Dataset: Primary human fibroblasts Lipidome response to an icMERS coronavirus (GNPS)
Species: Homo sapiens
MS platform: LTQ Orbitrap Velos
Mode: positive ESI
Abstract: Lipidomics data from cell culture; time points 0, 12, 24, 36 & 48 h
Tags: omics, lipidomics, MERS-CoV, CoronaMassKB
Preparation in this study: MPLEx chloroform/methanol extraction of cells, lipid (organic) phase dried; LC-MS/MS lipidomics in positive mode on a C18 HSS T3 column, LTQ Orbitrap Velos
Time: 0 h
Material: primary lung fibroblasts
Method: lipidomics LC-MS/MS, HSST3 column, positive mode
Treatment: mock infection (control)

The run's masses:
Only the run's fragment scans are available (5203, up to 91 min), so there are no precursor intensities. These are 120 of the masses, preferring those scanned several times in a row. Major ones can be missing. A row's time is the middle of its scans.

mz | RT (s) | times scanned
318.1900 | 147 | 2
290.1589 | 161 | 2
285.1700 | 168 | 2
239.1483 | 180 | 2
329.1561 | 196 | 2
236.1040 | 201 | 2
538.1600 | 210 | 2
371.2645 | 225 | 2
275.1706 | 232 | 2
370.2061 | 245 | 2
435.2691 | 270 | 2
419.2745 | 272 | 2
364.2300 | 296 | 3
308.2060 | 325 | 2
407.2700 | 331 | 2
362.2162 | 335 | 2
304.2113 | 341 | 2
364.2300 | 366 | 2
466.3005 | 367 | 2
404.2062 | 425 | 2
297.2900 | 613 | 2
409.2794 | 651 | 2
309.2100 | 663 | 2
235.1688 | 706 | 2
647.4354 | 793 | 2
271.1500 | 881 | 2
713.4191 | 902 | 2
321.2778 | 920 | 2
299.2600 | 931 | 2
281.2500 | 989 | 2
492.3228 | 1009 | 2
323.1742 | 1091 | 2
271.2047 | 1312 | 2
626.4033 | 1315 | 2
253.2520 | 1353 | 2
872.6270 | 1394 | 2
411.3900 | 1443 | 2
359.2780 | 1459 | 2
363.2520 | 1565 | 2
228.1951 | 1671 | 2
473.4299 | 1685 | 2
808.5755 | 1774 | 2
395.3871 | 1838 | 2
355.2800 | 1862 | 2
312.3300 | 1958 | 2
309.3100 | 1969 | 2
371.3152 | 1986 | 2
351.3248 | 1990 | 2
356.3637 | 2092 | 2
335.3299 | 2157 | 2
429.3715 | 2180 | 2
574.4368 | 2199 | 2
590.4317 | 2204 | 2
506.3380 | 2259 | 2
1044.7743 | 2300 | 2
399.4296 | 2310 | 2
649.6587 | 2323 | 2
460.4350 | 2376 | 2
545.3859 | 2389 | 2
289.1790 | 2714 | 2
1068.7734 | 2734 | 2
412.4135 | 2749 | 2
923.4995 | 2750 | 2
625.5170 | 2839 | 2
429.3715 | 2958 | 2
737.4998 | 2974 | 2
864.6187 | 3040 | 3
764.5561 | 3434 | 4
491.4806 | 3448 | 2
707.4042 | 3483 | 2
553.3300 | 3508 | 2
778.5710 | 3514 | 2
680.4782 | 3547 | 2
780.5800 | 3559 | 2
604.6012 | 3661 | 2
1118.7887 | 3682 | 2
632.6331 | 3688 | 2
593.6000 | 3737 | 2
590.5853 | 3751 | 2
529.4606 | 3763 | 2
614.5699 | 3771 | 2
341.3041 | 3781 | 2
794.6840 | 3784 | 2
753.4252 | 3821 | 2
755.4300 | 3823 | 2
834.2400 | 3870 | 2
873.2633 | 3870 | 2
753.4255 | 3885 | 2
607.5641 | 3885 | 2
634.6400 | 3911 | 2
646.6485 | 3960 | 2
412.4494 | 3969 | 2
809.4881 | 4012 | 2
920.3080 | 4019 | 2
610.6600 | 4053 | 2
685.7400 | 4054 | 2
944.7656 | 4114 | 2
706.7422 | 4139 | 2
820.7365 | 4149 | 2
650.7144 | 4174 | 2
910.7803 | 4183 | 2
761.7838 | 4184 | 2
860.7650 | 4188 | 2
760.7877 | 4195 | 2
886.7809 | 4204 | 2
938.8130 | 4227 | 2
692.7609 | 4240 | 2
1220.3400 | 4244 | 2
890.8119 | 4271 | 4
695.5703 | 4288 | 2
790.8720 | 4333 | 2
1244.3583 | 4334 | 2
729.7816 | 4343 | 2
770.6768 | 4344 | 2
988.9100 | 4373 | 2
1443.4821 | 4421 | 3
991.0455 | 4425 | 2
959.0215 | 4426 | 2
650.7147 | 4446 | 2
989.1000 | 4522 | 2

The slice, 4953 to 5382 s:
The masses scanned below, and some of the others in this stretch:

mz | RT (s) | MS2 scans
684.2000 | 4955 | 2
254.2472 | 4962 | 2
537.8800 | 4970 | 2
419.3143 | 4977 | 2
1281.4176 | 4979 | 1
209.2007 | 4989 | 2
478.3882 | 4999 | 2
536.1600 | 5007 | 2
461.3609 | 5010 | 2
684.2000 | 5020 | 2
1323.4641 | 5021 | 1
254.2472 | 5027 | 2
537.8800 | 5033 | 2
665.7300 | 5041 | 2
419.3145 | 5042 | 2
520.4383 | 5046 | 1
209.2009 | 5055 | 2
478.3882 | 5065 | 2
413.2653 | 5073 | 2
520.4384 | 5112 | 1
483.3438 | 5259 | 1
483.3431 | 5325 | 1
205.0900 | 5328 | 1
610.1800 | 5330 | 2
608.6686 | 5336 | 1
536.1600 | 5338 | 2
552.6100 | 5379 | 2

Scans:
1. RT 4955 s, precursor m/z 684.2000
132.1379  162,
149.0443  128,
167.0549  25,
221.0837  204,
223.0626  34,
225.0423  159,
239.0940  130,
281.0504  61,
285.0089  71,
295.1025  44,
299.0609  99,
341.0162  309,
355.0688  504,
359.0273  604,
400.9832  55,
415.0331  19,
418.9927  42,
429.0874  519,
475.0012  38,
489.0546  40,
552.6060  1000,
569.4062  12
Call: Reads as siloxane background ion. Estimated probability 0.95.

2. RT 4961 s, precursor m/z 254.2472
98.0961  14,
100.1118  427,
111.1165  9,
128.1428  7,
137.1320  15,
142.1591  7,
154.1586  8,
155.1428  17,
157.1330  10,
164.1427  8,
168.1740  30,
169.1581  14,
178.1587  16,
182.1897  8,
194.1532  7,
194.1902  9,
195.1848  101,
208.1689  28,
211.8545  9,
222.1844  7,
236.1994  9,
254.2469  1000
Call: Ion C16H32NO+, likely [M+H]+ of C16H31NO; structure open. Estimated probability 0.75.
Peak formulas, by exact mass: 100.1118 = C6H14N+; 155.1428 = C10H19O+ (loss of C6H13N); 168.1740 = C11H22N+ (loss of C5H10O); 254.2469 = C16H32NO+ precursor

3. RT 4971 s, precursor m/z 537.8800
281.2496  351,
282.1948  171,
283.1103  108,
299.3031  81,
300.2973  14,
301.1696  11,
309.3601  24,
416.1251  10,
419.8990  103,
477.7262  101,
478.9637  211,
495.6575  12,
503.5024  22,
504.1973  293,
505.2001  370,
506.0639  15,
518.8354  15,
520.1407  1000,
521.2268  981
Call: Reads as inorganic or metal-containing ion. This scan alone may not settle the call. Estimated probability 0.78.

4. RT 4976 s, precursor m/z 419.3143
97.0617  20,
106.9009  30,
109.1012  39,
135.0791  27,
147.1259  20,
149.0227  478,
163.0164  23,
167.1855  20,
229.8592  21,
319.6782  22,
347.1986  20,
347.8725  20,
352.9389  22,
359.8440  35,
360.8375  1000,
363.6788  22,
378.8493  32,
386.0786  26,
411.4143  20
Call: Ion formula probably C26H43O4+. This scan alone may not settle the call. Much of the strong signal is not assigned to this ion.

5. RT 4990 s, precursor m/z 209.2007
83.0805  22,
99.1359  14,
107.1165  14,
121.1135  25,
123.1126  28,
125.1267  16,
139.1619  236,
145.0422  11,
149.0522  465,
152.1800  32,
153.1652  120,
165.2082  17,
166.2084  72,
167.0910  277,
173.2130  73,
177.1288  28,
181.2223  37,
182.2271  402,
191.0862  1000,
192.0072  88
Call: Composition C13H25N2+; not identified further. This scan alone may not settle the call. Much of the strong signal is not assigned to this ion.

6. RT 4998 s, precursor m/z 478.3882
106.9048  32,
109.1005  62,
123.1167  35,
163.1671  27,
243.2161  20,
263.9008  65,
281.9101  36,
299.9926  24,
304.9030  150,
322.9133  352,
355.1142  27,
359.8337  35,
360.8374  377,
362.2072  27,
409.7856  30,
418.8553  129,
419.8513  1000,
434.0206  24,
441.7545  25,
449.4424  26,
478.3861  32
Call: Ion formula probably C29H52NO4+. This scan alone may not settle the call. Much of the strong signal is not assigned to this ion.

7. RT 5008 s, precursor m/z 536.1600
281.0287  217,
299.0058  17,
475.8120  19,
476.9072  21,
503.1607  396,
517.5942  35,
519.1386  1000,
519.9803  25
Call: Reads as siloxane background ion. This scan alone may not settle the call. Estimated probability 0.93.

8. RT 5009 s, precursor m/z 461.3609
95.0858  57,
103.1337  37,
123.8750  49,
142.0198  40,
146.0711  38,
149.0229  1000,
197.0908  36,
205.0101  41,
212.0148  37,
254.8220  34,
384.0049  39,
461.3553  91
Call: Ion formula probably C29H49O4+. Estimated probability 0.74. Class: Benzene and substituted derivatives.
Peak formulas, by exact mass: 95.0858 = C7H11+; 149.0229 = C8H5O3+
Chance of each structure for C29H48O4 [M+H]+: 1-O-decyl 2-O-undecyl benzene-1,2-dicarboxylate, CCCCCCCCCCCOC(=O)c1ccccc1C(=O)OCCCCCCCCCC: 0.20; 1-O-decyl 2-O-(9-methyldecyl) benzene-1,2-dicarboxylate, CCCCCCCCCCOC(=O)c1ccccc1C(=O)OCCCCCCCCC(C)C: 0.06; 1-O-hexadecyl 2-O-(3-methylbutyl) benzene-1,2-dicarboxylate, CCCCCCCCCCCCCCCCOC(=O)c1ccccc1C(=O)OCCC(C)C: 0.04; 2-O-(8-methylnonyl) 1-O-undecyl benzene-1,2-dicarboxylate, CCCCCCCCCCCOC(=O)c1ccccc1C(=O)OCCCCCCCC(C)C: 0.04; CCCCCCCCCCCCCCOC(=O)c1ccccc1C(=O)OC(C)CCC(C)C: 0.04; other: 0.62

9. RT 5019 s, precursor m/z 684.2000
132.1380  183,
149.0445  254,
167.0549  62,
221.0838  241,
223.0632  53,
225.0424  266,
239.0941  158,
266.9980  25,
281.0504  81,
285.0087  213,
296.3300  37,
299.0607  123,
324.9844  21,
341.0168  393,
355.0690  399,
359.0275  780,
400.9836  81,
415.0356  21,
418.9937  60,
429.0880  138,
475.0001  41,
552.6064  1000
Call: Reads as siloxane background ion. Estimated probability 0.95.

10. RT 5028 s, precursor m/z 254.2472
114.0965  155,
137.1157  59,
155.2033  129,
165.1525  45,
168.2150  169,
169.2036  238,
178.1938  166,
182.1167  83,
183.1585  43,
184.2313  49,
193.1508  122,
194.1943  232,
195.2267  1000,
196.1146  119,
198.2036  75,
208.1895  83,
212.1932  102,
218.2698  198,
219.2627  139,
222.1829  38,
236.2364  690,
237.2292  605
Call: Ion formula probably C16H32NO+. Much of the strong signal is not assigned to this ion.

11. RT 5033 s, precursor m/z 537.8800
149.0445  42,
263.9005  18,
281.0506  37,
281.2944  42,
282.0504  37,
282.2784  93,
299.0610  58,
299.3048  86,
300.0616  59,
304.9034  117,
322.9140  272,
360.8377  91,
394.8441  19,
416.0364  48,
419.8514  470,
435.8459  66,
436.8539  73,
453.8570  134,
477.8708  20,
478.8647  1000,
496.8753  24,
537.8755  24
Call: Reads as inorganic or metal-containing ion. Estimated probability 0.80.

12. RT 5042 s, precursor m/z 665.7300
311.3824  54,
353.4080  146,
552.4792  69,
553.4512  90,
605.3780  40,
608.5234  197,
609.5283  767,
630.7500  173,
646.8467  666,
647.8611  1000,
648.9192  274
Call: Reads as inorganic or metal-containing ion. Estimated probability 0.65.

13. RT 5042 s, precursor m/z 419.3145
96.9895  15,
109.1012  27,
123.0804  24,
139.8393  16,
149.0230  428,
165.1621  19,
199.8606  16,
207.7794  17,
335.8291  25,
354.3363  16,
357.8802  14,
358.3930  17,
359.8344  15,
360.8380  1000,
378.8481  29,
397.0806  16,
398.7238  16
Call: Ion C26H43O4+, likely [M+H]+ of C26H42O4; structure open. Much of the strong signal is not assigned to this ion.

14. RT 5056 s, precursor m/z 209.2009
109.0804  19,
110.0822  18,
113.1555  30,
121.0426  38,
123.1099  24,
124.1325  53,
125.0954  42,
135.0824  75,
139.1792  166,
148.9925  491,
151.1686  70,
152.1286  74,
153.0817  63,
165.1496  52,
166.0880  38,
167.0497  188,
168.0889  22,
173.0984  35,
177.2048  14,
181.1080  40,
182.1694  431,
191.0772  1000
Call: Composition C13H25N2+; not identified further. This scan alone may not settle the call. Much of the strong signal is not assigned to this ion.

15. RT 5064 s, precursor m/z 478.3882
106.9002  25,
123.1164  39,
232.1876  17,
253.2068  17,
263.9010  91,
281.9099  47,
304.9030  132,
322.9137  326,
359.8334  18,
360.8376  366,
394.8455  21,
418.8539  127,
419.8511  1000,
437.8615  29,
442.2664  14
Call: Ion formula probably C29H52NO4+. This scan alone may not settle the call. Much of the strong signal is not assigned to this ion.

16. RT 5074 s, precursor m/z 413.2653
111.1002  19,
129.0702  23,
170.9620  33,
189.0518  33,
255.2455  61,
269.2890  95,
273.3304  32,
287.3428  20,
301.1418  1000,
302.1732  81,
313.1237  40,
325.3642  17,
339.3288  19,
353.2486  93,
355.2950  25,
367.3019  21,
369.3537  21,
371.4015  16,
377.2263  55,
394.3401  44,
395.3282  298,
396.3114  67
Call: Ion formula probably C24H38NaO4+. Estimated probability 0.68. Class: Benzene and substituted derivatives.
Peak formulas, by exact mass: 301.1418 = C16H22NaO4+; 353.2486 = C24H33O2+
Chance of each structure for C24H38O4 [M+Na]+: Diisooctyl phthalate, CC(C)CCCCCOC(=O)c1ccccc1C(=O)OCCCCCC(C)C: 0.06; Dioctyl Phthalate, CCCCCCCCOC(=O)c1ccccc1C(=O)OCCCCCCCC: 0.05; other: 0.89

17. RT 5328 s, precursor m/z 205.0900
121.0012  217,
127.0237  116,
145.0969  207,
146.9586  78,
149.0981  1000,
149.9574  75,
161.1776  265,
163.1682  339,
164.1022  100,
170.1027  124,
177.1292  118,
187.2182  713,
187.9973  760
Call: No confident formula. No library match.

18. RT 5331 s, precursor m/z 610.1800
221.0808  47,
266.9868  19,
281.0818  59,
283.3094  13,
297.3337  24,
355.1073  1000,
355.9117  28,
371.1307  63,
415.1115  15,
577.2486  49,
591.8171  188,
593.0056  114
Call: Reads as siloxane background ion. This scan alone may not settle the call. Estimated probability 0.93.

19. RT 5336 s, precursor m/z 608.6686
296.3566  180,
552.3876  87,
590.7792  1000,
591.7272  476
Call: Reads as inorganic or metal-containing ion. Estimated probability 0.80.

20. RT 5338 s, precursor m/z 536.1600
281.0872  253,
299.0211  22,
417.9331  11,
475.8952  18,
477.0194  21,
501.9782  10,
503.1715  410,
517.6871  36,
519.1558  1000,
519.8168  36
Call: Reads as siloxane background ion. This scan alone may not settle the call. Estimated probability 0.93.

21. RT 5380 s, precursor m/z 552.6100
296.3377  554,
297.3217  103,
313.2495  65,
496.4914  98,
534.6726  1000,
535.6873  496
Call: Reads as inorganic or metal-containing ion. Estimated probability 0.80.

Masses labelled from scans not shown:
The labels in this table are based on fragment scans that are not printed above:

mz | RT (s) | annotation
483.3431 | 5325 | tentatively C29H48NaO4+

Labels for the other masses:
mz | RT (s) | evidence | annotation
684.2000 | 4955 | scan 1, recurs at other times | probably a siloxane background ion (perhaps background, or a peak's tail)
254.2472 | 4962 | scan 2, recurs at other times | probably C16H31NO [M+H]+ (perhaps background, or a peak's tail)
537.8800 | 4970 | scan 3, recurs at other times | probably an inorganic or metal-containing ion (perhaps background, or a peak's tail)
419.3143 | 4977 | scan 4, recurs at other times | tentatively C26H43O4+ (the spectrum may be mixed) (perhaps background, or a peak's tail)
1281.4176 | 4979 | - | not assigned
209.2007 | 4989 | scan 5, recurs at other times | probably C13H25N2+ (the spectrum may be mixed) (perhaps background, or a peak's tail)
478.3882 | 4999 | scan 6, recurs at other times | tentatively C29H52NO4+ (the spectrum may be mixed) (perhaps background, or a peak's tail)
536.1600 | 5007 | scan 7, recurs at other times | probably a siloxane background ion (perhaps background, or a peak's tail)
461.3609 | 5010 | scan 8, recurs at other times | tentatively C29H49O4+ (perhaps background, or a peak's tail)
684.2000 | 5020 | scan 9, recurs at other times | probably a siloxane background ion (perhaps background, or a peak's tail)
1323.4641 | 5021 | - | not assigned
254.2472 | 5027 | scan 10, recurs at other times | tentatively C16H32NO+ (the spectrum may be mixed) (perhaps background, or a peak's tail)
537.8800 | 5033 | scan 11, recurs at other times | probably an inorganic or metal-containing ion (perhaps background, or a peak's tail)
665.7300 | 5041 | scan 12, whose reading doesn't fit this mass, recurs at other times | not assigned (perhaps background, or a peak's tail)
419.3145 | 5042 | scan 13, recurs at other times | probably C26H42O4 [M+H]+ (the spectrum may be mixed) (perhaps background, or a peak's tail)
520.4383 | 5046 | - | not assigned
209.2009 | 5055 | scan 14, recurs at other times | probably C13H25N2+ (the spectrum may be mixed) (perhaps background, or a peak's tail)
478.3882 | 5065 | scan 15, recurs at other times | tentatively C29H52NO4+ (the spectrum may be mixed) (perhaps background, or a peak's tail)
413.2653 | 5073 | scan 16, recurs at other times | tentatively C24H38NaO4+ (perhaps background, or a peak's tail)
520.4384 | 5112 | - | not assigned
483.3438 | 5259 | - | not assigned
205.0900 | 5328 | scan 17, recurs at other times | not assigned (perhaps background, or a peak's tail)
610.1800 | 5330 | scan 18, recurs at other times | probably a siloxane background ion (perhaps background, or a peak's tail)
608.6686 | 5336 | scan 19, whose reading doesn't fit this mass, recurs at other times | not assigned (perhaps background, or a peak's tail)
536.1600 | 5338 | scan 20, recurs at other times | probably a siloxane background ion (perhaps background, or a peak's tail)
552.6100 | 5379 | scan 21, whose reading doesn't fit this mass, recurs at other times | not assigned (perhaps background, or a peak's tail)